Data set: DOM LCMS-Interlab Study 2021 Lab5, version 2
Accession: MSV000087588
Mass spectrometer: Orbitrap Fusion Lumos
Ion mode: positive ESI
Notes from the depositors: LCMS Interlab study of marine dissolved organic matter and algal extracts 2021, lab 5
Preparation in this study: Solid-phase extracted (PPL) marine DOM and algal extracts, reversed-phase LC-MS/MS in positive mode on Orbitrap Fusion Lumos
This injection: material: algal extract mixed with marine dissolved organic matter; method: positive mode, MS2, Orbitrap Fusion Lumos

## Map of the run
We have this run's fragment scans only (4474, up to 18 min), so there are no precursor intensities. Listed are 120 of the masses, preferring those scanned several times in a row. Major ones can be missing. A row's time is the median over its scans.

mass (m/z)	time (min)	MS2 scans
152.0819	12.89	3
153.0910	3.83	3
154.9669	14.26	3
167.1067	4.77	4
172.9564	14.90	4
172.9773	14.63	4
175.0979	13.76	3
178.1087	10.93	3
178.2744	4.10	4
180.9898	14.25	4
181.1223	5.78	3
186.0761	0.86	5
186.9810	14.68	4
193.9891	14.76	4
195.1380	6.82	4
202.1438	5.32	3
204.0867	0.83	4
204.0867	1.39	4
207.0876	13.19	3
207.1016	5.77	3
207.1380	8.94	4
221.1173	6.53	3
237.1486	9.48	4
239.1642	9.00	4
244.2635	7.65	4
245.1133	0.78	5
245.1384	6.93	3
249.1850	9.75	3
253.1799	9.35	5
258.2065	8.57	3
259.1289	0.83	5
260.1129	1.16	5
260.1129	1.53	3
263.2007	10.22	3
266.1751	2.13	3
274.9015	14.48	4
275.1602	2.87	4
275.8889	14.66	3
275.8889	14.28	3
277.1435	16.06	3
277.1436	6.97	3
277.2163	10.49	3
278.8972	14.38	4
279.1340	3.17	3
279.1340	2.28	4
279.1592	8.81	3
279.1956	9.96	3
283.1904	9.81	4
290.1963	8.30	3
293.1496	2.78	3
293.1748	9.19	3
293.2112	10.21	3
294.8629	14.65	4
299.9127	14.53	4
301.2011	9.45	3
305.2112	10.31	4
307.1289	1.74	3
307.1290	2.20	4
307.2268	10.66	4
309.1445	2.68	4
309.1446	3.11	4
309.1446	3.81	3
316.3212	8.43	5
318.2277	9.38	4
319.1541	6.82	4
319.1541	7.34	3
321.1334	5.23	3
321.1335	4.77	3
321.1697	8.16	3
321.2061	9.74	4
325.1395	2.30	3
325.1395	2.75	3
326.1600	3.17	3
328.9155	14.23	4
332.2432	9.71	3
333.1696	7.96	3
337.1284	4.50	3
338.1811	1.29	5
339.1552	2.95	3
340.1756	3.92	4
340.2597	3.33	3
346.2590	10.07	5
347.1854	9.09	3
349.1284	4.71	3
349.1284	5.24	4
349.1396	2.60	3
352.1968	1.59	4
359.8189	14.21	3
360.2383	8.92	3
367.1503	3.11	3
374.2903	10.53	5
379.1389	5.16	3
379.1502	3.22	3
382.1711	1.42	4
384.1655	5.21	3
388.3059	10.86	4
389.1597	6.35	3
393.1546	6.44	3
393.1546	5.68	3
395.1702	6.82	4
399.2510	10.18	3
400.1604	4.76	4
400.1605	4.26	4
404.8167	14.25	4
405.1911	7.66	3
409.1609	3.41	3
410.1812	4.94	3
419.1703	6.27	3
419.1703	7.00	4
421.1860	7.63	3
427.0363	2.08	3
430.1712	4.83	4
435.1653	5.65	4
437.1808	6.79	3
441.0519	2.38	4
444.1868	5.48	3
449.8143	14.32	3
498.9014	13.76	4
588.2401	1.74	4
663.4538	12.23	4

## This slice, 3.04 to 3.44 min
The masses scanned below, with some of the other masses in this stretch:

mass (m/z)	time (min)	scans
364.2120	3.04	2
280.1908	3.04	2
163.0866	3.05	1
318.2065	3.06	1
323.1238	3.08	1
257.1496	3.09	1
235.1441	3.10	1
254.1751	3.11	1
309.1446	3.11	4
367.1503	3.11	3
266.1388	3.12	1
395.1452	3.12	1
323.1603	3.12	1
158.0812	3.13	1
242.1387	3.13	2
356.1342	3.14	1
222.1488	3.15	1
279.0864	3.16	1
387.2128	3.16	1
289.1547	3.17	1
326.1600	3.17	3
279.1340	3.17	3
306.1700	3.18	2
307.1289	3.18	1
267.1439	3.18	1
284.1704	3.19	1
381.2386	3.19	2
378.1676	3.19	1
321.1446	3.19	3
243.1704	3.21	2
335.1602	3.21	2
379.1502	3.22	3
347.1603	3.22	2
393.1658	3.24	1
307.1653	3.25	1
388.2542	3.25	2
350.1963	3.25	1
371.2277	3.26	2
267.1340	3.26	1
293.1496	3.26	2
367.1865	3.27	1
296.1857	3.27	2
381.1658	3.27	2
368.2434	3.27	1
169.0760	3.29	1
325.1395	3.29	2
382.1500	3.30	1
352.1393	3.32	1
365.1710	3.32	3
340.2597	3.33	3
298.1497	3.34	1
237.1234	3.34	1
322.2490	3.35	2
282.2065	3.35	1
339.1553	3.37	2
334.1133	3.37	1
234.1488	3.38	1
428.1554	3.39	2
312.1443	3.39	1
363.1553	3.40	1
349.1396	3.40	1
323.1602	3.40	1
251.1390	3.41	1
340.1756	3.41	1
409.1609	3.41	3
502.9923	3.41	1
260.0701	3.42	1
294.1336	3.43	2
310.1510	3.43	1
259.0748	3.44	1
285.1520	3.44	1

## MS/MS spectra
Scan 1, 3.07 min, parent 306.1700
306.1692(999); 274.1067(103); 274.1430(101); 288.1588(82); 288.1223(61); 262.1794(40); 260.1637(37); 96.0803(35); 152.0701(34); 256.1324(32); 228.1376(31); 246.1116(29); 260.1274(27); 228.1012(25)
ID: Ion formula C17H24NO4+; adduct and structure open.
Fragment ions:
- m/z 96.0803 C6H10N+
- m/z 152.0701 C8H10NO2+
- m/z 228.1012 C14H14NO2+
- m/z 228.1376 C15H18NO+ (loss of C2H6O3)
- m/z 246.1116 C14H16NO3+ (loss of C3H8O)
- m/z 256.1324 C16H18NO2+
- m/z 260.1274 C15H18NO3+ (loss of C2H6O)
- m/z 260.1637 C16H22NO2+ (loss of CH2O2)
- m/z 262.1794 C16H24NO2+ (loss of CO2)
- m/z 274.1430 C16H20NO3+ (loss of CH4O)
- m/z 288.1588 C17H22NO3+ (loss of H2O)
- m/z 306.1692 precursor

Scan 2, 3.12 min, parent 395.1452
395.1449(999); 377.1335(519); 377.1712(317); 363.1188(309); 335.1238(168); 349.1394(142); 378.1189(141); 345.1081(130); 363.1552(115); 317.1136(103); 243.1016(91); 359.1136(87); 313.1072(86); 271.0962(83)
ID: Tentative composition C18H23N2O8+.
Fragment ions:
- m/z 243.1016 C15H15O3+
- m/z 271.0962 C16H15O4+
- m/z 317.1136 C16H17N2O5+ (loss of C2H6O3)
- m/z 335.1238 C16H19N2O6+ (loss of C2H4O2)
- m/z 345.1081 C17H17N2O6+
- m/z 349.1394 C17H21N2O6+ (loss of CH2O2)
- m/z 363.1188 C17H19N2O7+ (loss of CH4O)
- m/z 377.1335 C18H21N2O7+ (loss of H2O)
- m/z 378.1189 C18H20NO8+ (loss of NH3)
- m/z 395.1449 precursor

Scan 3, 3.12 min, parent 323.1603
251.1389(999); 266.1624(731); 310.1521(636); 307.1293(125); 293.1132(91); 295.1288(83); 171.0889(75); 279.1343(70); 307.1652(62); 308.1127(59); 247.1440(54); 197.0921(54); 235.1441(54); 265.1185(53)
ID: Tentative composition C16H23N2O5+. A better scan would help confirm this.
Fragment ions:
- m/z 197.0921 C9H13N2O3+
- m/z 235.1441 C13H19N2O2+ (loss of C3H4O3)
- m/z 247.1440 C14H19N2O2+ (loss of C2H4O3)
- m/z 251.1389 C13H19N2O3+ (loss of C3H4O2)
- m/z 265.1185 C13H17N2O4+ (loss of C3H6O)
- m/z 266.1624 C14H22N2O3+•
- m/z 279.1343 C14H19N2O4+ (loss of C2H4O)
- m/z 293.1132 C14H17N2O5+ (loss of C2H6)
- m/z 295.1288 C14H19N2O5+ (loss of C2H4)
- m/z 307.1293 C15H19N2O5+ (loss of CH4)
- m/z 310.1521 C15H22N2O5+•

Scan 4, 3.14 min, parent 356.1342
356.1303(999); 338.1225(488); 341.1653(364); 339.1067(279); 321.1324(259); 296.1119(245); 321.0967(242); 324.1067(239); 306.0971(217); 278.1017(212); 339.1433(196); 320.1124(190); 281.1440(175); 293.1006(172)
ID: Ion C16H22NO8+, likely [M+H]+ of C16H21NO8; structure open.
Fragment ions:
- m/z 278.1017 C14H16NO5+ (loss of C2H6O3)
- m/z 293.1006 C15H17O6+ (loss of CH5NO2)
- m/z 296.1119 C14H18NO6+ (loss of C2H4O2)
- m/z 306.0971 C15H16NO6+
- m/z 320.1124 C16H18NO6+ (loss of 2 H2O)
- m/z 321.0967 C16H17O7+ (loss of H2O + NH3)
- m/z 324.1067 C15H18NO7+ (loss of CH4O)
- m/z 338.1225 C16H20NO7+ (loss of H2O)
- m/z 339.1067 C16H19O8+ (loss of NH3)
- m/z 356.1303 precursor

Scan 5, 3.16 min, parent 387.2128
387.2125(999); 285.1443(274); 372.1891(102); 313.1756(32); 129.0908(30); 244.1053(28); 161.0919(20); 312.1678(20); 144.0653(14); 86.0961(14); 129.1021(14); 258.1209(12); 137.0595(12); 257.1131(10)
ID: Candidate ion formulas, none certain: C18H31N2O7+ 0.60. Top candidate: [M+H]+ of C18H30N2O7. Assuming C18H31N2O7+: fragments: 313.1756 C15H25N2O5+, 285.1443 C13H21N2O5+, 161.0919 C6H13N2O3+, 144.0653 C6H10NO3+, 137.0595 C8H9O2+, 129.1021 C6H13N2O+, 129.0908 C7H13O2+, 86.0961 C5H12N+. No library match.

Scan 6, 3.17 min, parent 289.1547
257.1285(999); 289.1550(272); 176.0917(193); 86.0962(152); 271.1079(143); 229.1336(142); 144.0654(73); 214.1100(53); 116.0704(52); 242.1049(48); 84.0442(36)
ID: Tentatively COC(=O)c1ccc(C)cc1C1=NC(C)(C(C)C)C(=O)N1 (C16H20N2O3, [M+H]+).
Fragment ions:
- m/z 86.0962 C5H12N+
- m/z 116.0704 C5H10NO2+
- m/z 144.0654 C6H10NO3+
- m/z 229.1336 C14H17N2O+ (loss of C2H4O2)
- m/z 257.1285 C15H17N2O2+ (loss of CH4O)
- m/z 289.1550 precursor
Ranked candidates for C16H20N2O3 [M+H]+:
- COC(=O)c1ccc(C)cc1C1=NC(C)(C(C)C)C(=O)N1, p=59%
- Imazamethabenz methyl (meta), COC(=O)c1cc(C)ccc1C1=NC(C)(C(C)C)C(=O)N1, p=16%
- Rollipyrrole, C=CC1=C(C)C(=O)NC1(C=C1NC(=O)C(CC)=C1C)OC, p=6%
- CCC1=C(C)C(=O)NC1=Cc1[nH]c(C)c(C(=O)OC)c1C, p=4%
- other, p=15%

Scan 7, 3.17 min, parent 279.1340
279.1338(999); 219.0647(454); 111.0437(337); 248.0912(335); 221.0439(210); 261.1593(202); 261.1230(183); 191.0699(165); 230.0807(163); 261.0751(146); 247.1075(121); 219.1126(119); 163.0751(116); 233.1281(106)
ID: Tentative composition C14H19N2O4+.
Fragment ions:
- m/z 111.0437 C6H7O2+
- m/z 163.0751 C10H11O2+
- m/z 191.0699 C11H11O3+ (loss of C3H8N2O)
- m/z 219.0647 C12H11O4+ (loss of C2H8N2)
- m/z 219.1126 C12H15N2O2+ (loss of C2H4O2)
- m/z 230.0807 C13H12NO3+
- m/z 233.1281 C13H17N2O2+ (loss of CH2O2)
- m/z 247.1075 C13H15N2O3+ (loss of CH4O)
- m/z 248.0912 C13H14NO4+ (loss of CH5N)
- m/z 261.1230 C14H17N2O3+ (loss of H2O)
- m/z 279.1338 precursor

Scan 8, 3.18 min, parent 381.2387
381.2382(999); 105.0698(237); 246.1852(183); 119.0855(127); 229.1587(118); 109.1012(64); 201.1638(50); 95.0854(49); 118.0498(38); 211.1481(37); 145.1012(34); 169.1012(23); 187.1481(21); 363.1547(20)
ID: Tentative composition C20H33N2O5+. This ion alone may not settle the call.
Fragment ions:
- m/z 95.0854 C7H11+
- m/z 105.0698 C8H9+
- m/z 109.1012 C8H13+
- m/z 118.0498 C4H8NO3+
- m/z 119.0855 C9H11+
- m/z 145.1012 C11H13+
- m/z 169.1012 C13H13+
- m/z 187.1481 C14H19+
- m/z 201.1638 C15H21+
- m/z 229.1587 C16H21O+
- m/z 246.1852 C16H24NO+
- m/z 381.2382 precursor

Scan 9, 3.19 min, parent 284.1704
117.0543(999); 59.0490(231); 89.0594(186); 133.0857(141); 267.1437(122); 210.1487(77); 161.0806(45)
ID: Tentatively COC(=O)COCCOCCOCCOCCO (C11H22O7, [M+NH4]+). Class: Carboxylic acids and derivatives.
Fragment ions:
- m/z 59.0490 C3H7O+
- m/z 89.0594 C4H9O2+
- m/z 117.0543 C5H9O3+
- m/z 133.0857 C6H13O3+
- m/z 267.1437 C11H23O7+ (loss of NH3)
Ranked candidates for C11H22O7 [M+NH4]+:
- COC(=O)COCCOCCOCCOCCO, p=68%
- other, p=32%

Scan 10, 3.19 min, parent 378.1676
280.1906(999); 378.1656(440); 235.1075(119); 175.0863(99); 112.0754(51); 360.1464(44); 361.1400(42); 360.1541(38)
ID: Losses from the precursor: H3PO4 to 280.1906. Low-mass fragments fit 112.0754 C6H10NO+. Candidate ion formulas, none certain: C16H29NO7P+ 0.47. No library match.

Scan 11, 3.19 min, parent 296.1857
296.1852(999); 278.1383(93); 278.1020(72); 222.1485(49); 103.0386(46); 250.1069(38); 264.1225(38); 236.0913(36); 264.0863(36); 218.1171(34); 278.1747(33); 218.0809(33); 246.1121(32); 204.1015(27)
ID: Losses from the precursor: H2O to 278.1747. Low-mass fragments fit 103.0386 C4H7O3+. No confident formula. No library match.

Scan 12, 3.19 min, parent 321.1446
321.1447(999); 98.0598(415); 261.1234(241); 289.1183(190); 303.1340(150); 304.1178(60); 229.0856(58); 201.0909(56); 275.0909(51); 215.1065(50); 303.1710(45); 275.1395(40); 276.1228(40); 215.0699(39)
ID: Ion formula C16H21N2O5+; adduct and structure open.
Fragment ions:
- m/z 98.0598 C5H8NO+
- m/z 201.0909 C13H13O2+
- m/z 215.0699 C13H11O3+
- m/z 215.1065 C14H15O2+
- m/z 229.0856 C14H13O3+ (loss of C2H8N2O2)
- m/z 261.1234 C14H17N2O3+ (loss of C2H4O2)
- m/z 275.0909 C15H15O5+ (loss of CH6N2)
- m/z 275.1395 C15H19N2O3+ (loss of CH2O2)
- m/z 276.1228 C15H18NO4+ (loss of CH3NO)
- m/z 289.1183 C15H17N2O4+ (loss of CH4O)
- m/z 303.1340 C16H19N2O4+ (loss of H2O)
- m/z 304.1178 C16H18NO5+ (loss of NH3)
- m/z 321.1447 precursor

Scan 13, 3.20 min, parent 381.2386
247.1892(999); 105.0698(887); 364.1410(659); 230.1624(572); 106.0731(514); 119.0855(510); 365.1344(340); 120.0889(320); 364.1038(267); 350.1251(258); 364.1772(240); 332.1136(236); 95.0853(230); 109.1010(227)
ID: Tentative composition C20H33N2O5+. This ion alone may not settle the call.
Fragment ions:
- m/z 95.0853 C7H11+
- m/z 105.0698 C8H9+
- m/z 109.1010 C8H13+
- m/z 119.0855 C9H11+
- m/z 247.1892 C13H27O4+

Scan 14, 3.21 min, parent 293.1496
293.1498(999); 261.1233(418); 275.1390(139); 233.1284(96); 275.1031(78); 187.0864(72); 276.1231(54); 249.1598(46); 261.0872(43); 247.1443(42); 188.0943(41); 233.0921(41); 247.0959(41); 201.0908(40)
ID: Ion formula C15H21N2O4+; adduct and structure open.
Fragment ions:
- m/z 187.0864 C11H11N2O+
- m/z 201.0908 C13H13O2+ (loss of C2H8N2O2)
- m/z 233.0921 C12H13N2O3+ (loss of C3H8O)
- m/z 233.1284 C13H17N2O2+ (loss of C2H4O2)
- m/z 247.0959 C14H15O4+ (loss of CH6N2)
- m/z 247.1443 C14H19N2O2+ (loss of CH2O2)
- m/z 249.1598 C14H21N2O2+ (loss of CO2)
- m/z 261.1233 C14H17N2O3+ (loss of CH4O)
- m/z 275.1390 C15H19N2O3+ (loss of H2O)
- m/z 276.1231 C15H18NO4+ (loss of NH3)
- m/z 293.1498 precursor

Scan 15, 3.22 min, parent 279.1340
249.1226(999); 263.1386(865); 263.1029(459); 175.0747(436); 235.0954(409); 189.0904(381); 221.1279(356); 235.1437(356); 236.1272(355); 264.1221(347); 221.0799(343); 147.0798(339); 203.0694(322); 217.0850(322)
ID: Likely calcium adduct ion: CaC8H23N4O4+.

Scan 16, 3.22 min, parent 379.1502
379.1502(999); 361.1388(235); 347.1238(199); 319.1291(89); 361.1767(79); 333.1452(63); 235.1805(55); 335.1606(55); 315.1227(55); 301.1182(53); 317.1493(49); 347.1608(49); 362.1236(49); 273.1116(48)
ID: Tentative composition C18H23N2O7+.
Fragment ions:
- m/z 273.1116 C16H17O4+
- m/z 301.1182 C16H17N2O4+ (loss of C2H6O3)
- m/z 317.1493 C17H21N2O4+ (loss of CH2O3)
- m/z 319.1291 C16H19N2O5+ (loss of C2H4O2)
- m/z 335.1606 C17H23N2O5+ (loss of CO2)
- m/z 347.1238 C17H19N2O6+ (loss of CH4O)
- m/z 361.1388 C18H21N2O6+ (loss of H2O)
- m/z 362.1236 C18H20NO7+ (loss of NH3)
- m/z 379.1502 precursor

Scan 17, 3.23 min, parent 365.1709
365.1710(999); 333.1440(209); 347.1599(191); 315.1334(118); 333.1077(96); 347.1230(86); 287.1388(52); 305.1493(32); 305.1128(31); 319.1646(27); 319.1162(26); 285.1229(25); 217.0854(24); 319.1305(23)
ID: Ion formula C18H25N2O6+; adduct and structure open.
Fragment ions:
- m/z 217.0854 C13H13O3+
- m/z 285.1229 C16H17N2O3+
- m/z 287.1388 C16H19N2O3+ (loss of C2H6O3)
- m/z 305.1128 C15H17N2O5+ (loss of C3H8O)
- m/z 305.1493 C16H21N2O4+ (loss of C2H4O2)
- m/z 315.1334 C17H19N2O4+
- m/z 319.1162 C17H19O6+ (loss of CH6N2)
- m/z 319.1646 C17H23N2O4+ (loss of CH2O2)
- m/z 333.1440 C17H21N2O5+ (loss of CH4O)
- m/z 347.1599 C18H23N2O5+ (loss of H2O)
- m/z 365.1710 precursor

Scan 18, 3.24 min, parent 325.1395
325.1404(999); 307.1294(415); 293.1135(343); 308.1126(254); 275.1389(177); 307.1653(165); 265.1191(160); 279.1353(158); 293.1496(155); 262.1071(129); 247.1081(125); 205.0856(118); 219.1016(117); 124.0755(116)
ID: Ion formula C15H21N2O6+; adduct and structure open.
Fragment ions:
- m/z 124.0755 C7H10NO+
- m/z 205.0856 C12H13O3+
- m/z 219.1016 C13H15O3+
- m/z 247.1081 C13H15N2O3+ (loss of C2H6O3)
- m/z 262.1071 C14H16NO4+ (loss of CH5NO2)
- m/z 293.1135 C14H17N2O5+ (loss of CH4O)
- m/z 307.1294 C15H19N2O5+ (loss of H2O)
- m/z 308.1126 C15H18NO6+ (loss of NH3)
- m/z 325.1404 precursor

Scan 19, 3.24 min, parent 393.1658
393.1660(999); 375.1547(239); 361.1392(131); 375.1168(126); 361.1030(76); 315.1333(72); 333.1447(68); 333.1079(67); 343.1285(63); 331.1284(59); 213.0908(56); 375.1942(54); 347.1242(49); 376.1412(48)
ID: Tentative composition C19H25N2O7+. A better scan would help confirm this.
Fragment ions:
- m/z 213.0908 C14H13O2+
- m/z 315.1333 C17H19N2O4+ (loss of C2H6O3)
- m/z 331.1284 C17H19N2O5+ (loss of C2H6O2)
- m/z 333.1079 C16H17N2O6+ (loss of C3H8O)
- m/z 333.1447 C17H21N2O5+ (loss of C2H4O2)
- m/z 343.1285 C18H19N2O5+
- m/z 347.1242 C17H19N2O6+ (loss of C2H6O)
- m/z 361.1392 C18H21N2O6+ (loss of CH4O)
- m/z 375.1547 C19H23N2O6+ (loss of H2O)
- m/z 393.1660 precursor

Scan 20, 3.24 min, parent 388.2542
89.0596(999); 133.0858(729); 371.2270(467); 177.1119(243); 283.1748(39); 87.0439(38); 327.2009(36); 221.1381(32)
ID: [M+NH4]+ of C16H34O9: Octaethylene glycol, OCCOCCOCCOCCOCCOCCOCCOCCO. Class: Organooxygen compounds.
Fragment ions:
- m/z 89.0596 C4H9O2+
- m/z 133.0858 C6H13O3+
- m/z 177.1119 C8H17O4+
- m/z 371.2270 C16H35O9+ (loss of NH3)
Ranked candidates for C16H34O9 [M+NH4]+:
- Octaethylene glycol, OCCOCCOCCOCCOCCOCCOCCOCCO, p=92%
- other, p=8%

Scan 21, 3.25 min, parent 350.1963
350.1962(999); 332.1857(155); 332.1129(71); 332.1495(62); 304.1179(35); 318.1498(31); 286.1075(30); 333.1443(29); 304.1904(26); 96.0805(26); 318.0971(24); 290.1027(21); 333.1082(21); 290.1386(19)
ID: Tentative composition C19H28NO5+. A better scan would help confirm this.

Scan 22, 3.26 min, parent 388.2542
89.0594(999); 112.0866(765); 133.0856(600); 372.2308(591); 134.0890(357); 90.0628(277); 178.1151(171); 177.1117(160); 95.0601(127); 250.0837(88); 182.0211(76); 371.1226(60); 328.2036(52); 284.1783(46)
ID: Likely Octaethylene glycol, OCCOCCOCCOCCOCCOCCOCCOCCO (C16H34O9, [M+NH4]+). Much of the strong signal is not assigned to this ion.

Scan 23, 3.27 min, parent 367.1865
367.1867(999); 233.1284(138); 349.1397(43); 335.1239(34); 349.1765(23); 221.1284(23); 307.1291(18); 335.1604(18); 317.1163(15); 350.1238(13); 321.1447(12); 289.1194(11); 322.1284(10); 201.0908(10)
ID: Tentative composition C18H27N2O6+. This ion alone may not settle the call.
Fragment ions:
- m/z 201.0908 C13H13O2+
- m/z 221.1284 C12H17N2O2+
- m/z 233.1284 C13H17N2O2+
- m/z 307.1291 C15H19N2O5+ (loss of C3H8O)
- m/z 321.1447 C16H21N2O5+ (loss of C2H6O)
- m/z 322.1284 C16H20NO6+ (loss of C2H7N)
- m/z 335.1604 C17H23N2O5+ (loss of CH4O)
- m/z 367.1867 precursor

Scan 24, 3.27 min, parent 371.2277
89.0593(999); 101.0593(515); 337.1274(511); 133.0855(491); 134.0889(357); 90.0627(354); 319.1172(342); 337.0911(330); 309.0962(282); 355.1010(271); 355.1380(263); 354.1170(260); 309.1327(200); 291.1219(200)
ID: Comes out with scan 20, and together they fit one molecule, C16H34O9, as [M+NH4]+ there and [M+H]+ here. From this scan alone: Low-mass fragments fit 133.0855 C6H13O3+, 101.0593 C5H9O2+, 89.0593 C4H9O2+. No confident formula. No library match.

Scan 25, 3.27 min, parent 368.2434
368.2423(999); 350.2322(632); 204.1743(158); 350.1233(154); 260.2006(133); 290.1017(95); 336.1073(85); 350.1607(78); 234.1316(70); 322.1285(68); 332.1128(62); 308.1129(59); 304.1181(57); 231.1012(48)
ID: Tentative composition C20H34NO5+.
Fragment ions:
- m/z 204.1743 C14H22N+
- m/z 260.2006 C17H26NO+
- m/z 350.2322 C20H32NO4+ (loss of H2O)
- m/z 368.2423 precursor

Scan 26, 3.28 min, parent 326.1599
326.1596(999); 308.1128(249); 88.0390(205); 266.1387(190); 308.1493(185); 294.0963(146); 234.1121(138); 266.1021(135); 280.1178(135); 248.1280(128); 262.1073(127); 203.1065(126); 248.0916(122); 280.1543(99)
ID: Ion formula C16H24NO6+; adduct and structure open.
Fragment ions:
- m/z 88.0390 C3H6NO2+
- m/z 203.1065 C13H15O2+
- m/z 234.1121 C13H16NO3+ (loss of C3H8O3)
- m/z 248.0916 C13H14NO4+
- m/z 248.1280 C14H18NO3+ (loss of C2H6O3)
- m/z 262.1073 C14H16NO4+
- m/z 266.1021 C13H16NO5+ (loss of C3H8O)
- m/z 266.1387 C14H20NO4+ (loss of C2H4O2)
- m/z 280.1178 C14H18NO5+ (loss of C2H6O)
- m/z 280.1543 C15H22NO4+ (loss of CH2O2)
- m/z 308.1493 C16H22NO5+ (loss of H2O)
- m/z 326.1596 precursor

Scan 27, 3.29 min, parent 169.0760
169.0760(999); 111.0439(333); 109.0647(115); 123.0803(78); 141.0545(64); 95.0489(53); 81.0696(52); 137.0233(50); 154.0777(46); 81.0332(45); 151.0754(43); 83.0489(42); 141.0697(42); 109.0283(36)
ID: Low-mass fragments fit 141.0697 C11H9+, 81.0696 C6H9+. No confident formula. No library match.

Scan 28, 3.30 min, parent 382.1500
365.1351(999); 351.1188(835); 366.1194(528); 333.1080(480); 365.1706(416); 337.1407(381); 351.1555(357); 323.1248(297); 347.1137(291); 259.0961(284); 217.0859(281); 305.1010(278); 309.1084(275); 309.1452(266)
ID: Ion formula C18H24NO8+; adduct and structure open.

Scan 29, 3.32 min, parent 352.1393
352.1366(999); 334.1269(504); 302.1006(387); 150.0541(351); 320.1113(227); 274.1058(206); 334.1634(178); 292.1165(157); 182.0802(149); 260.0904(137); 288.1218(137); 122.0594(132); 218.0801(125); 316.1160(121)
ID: Ion C17H22NO7+, likely [M+H]+ of C17H21NO7; structure open.

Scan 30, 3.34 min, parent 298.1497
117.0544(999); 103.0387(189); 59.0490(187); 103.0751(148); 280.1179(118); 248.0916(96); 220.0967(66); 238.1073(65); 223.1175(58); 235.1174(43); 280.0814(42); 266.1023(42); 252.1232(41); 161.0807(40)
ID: Tentatively COC(=O)COCCOCCOCCOCC(=O)O (C11H20O8, [M+NH4]+). Class: Carboxylic acids and derivatives.
Fragment ions:
- m/z 59.0490 C3H7O+
- m/z 103.0387 C4H7O3+
- m/z 103.0751 C5H11O2+
- m/z 117.0544 C5H9O3+
- m/z 161.0807 C7H13O4+
- m/z 223.1175 C9H19O6+ (loss of C2H5NO2)
- m/z 235.1174 C10H19O6+ (loss of CH5NO2)
Ranked candidates for C11H20O8 [M+NH4]+:
- COC(=O)COCCOCCOCCOCC(=O)O, p=52%
- other, p=48%

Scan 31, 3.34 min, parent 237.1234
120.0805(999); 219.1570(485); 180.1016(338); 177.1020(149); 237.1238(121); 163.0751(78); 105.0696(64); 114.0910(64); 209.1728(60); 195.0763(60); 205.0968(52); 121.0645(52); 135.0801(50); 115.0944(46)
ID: Tentatively methyl (2S)-2-[(2-aminoacetyl)amino]-3-phenylpropanoate, COC(=O)C(Cc1ccccc1)NC(=O)CN or a related isomer (C12H16N2O3, [M+H]+). Class: Carboxylic acids and derivatives.
Fragment ions:
- m/z 105.0696 C8H9+
- m/z 114.0910 C6H12NO+
- m/z 120.0805 C8H10N+
- m/z 121.0645 C8H9O+
- m/z 135.0801 C9H11O+
- m/z 163.0751 C10H11O2+ (loss of C2H6N2O)
- m/z 177.1020 C10H13N2O+ (loss of C2H4O2)
- m/z 180.1016 C10H14NO2+ (loss of C2H3NO)
- m/z 195.0763 C9H11N2O3+ (loss of C3H6)
- m/z 205.0968 C11H13N2O2+ (loss of CH4O)
- m/z 237.1238 precursor

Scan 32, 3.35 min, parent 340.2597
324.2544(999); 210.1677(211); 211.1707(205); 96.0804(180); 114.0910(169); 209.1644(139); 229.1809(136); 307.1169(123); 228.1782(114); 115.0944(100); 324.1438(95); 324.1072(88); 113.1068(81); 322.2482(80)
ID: Ion formula C18H34N3O3+; adduct and structure open. A better scan would help confirm this. Much of the strong signal is not assigned to this ion.

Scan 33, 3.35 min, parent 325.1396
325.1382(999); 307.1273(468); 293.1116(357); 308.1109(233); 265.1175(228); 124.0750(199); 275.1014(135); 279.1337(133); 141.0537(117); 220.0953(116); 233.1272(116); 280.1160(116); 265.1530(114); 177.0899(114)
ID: Ion formula C15H21N2O6+; adduct and structure open.
Fragment ions:
- m/z 124.0750 C7H10NO+
- m/z 141.0537 C7H9O3+
- m/z 177.0899 C11H13O2+
- m/z 233.1272 C13H17N2O2+ (loss of C2H4O4)
- m/z 265.1175 C13H17N2O4+ (loss of C2H4O2)
- m/z 275.1014 C14H15N2O4+
- m/z 279.1337 C14H19N2O4+ (loss of CH2O2)
- m/z 325.1382 precursor

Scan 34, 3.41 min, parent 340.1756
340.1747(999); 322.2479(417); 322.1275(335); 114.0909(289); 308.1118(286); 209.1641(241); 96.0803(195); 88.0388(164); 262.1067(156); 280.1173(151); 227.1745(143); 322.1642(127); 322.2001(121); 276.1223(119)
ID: Tentative composition C17H26NO6+.
Fragment ions:
- m/z 88.0388 C3H6NO2+
- m/z 96.0803 C6H10N+
- m/z 114.0909 C6H12NO+
- m/z 262.1067 C14H16NO4+
- m/z 276.1223 C15H18NO4+
- m/z 280.1173 C14H18NO5+ (loss of C3H8O)
- m/z 322.1642 C17H24NO5+ (loss of H2O)
- m/z 340.1747 precursor

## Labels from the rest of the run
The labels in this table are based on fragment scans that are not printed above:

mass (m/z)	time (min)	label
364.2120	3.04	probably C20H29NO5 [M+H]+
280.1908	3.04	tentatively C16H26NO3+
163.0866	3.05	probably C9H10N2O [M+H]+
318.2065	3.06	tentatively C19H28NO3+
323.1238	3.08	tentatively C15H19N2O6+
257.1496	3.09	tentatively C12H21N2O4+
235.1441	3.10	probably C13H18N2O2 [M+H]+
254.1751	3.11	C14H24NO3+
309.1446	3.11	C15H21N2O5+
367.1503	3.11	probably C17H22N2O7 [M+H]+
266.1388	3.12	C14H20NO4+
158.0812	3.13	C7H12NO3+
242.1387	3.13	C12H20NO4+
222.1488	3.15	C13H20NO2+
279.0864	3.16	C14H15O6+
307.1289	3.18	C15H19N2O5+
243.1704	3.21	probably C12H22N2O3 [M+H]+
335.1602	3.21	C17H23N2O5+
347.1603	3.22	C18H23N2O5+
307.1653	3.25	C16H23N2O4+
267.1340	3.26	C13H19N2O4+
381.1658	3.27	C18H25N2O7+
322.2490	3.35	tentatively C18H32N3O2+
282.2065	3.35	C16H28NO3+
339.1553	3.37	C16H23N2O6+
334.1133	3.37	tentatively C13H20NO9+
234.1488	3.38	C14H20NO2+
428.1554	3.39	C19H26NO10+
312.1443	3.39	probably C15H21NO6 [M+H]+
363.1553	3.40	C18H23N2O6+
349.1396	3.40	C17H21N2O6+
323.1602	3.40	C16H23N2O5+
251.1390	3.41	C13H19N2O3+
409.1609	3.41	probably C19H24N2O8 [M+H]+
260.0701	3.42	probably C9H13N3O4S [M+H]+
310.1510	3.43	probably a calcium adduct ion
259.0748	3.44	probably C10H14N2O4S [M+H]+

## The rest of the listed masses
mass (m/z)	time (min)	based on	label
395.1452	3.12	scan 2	tentatively C18H23N2O8+
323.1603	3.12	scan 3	tentatively C16H23N2O5+
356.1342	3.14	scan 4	probably C16H21NO8 [M+H]+
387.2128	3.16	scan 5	unlabelled
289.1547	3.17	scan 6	tentatively COC(=O)c1ccc(C)cc1C1=NC(C)(C(C)C)C(=O)N1, C16H20N2O3 [M+H]+
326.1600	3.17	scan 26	C16H24NO6+
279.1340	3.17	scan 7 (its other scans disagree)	tentatively C14H19N2O4+
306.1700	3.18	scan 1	C17H24NO4+
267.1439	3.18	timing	probably [M+H]+ of the molecule that gives 284.1704 (tentatively COC(=O)COCCOCCOCCOCCO), usually a lab contaminant
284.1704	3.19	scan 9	tentatively COC(=O)COCCOCCOCCOCCO, C11H22O7 [M+NH4]+, usually a lab contaminant
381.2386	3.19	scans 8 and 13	tentatively C20H33N2O5+
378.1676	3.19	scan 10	unlabelled
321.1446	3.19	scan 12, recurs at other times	C16H21N2O5+ (perhaps background, or a peak's tail)
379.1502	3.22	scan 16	tentatively C18H23N2O7+
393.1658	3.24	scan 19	tentatively C19H25N2O7+
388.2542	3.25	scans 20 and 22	Octaethylene glycol, C16H34O9 [M+NH4]+, usually a lab contaminant
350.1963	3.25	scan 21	tentatively C19H28NO5+
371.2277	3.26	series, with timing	probably [M+H]+ of the molecule that gives 388.2542 (Octaethylene glycol), usually a lab contaminant
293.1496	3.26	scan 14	C15H21N2O4+
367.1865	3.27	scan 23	tentatively C18H27N2O6+
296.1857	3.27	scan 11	unlabelled
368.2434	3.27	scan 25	tentatively C20H34NO5+
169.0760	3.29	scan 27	unlabelled
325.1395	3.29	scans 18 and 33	C15H21N2O6+
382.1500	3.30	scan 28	probably C18H24NO8+
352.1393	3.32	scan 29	probably C17H21NO7 [M+H]+
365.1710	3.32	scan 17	C18H25N2O6+
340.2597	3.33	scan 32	probably C18H34N3O3+ (the spectrum may be mixed)
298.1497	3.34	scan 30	tentatively COC(=O)COCCOCCOCCOCC(=O)O, C11H20O8 [M+NH4]+, usually a lab contaminant
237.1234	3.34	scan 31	tentatively methyl (2S)-2-[(2-aminoacetyl)amino]-3-phenylpropanoate or an isomer, C12H16N2O3 [M+H]+
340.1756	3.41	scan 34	tentatively C17H26NO6+
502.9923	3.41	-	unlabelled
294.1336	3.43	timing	probably [M+H-H2O]+ of the molecule that gives 312.1443 (C15H21NO6)
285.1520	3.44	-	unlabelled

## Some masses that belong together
- At 3.19 min, 2 masses probably come from one molecule, tentatively COC(=O)COCCOCCOCCOCCO (C11H22O7), usually a lab contaminant: 284.1704 [M+NH4]+ and 267.1439 [M+H]+.
- At 3.25 min, 2 masses probably come from one molecule, Octaethylene glycol (C16H34O9), usually a lab contaminant: 388.2542 [M+NH4]+ and 371.2277 [M+H]+.
- At 3.39 min, 2 masses probably come from one molecule, C15H21NO6: 312.1443 [M+H]+ and 294.1336 [M+H-H2O]+.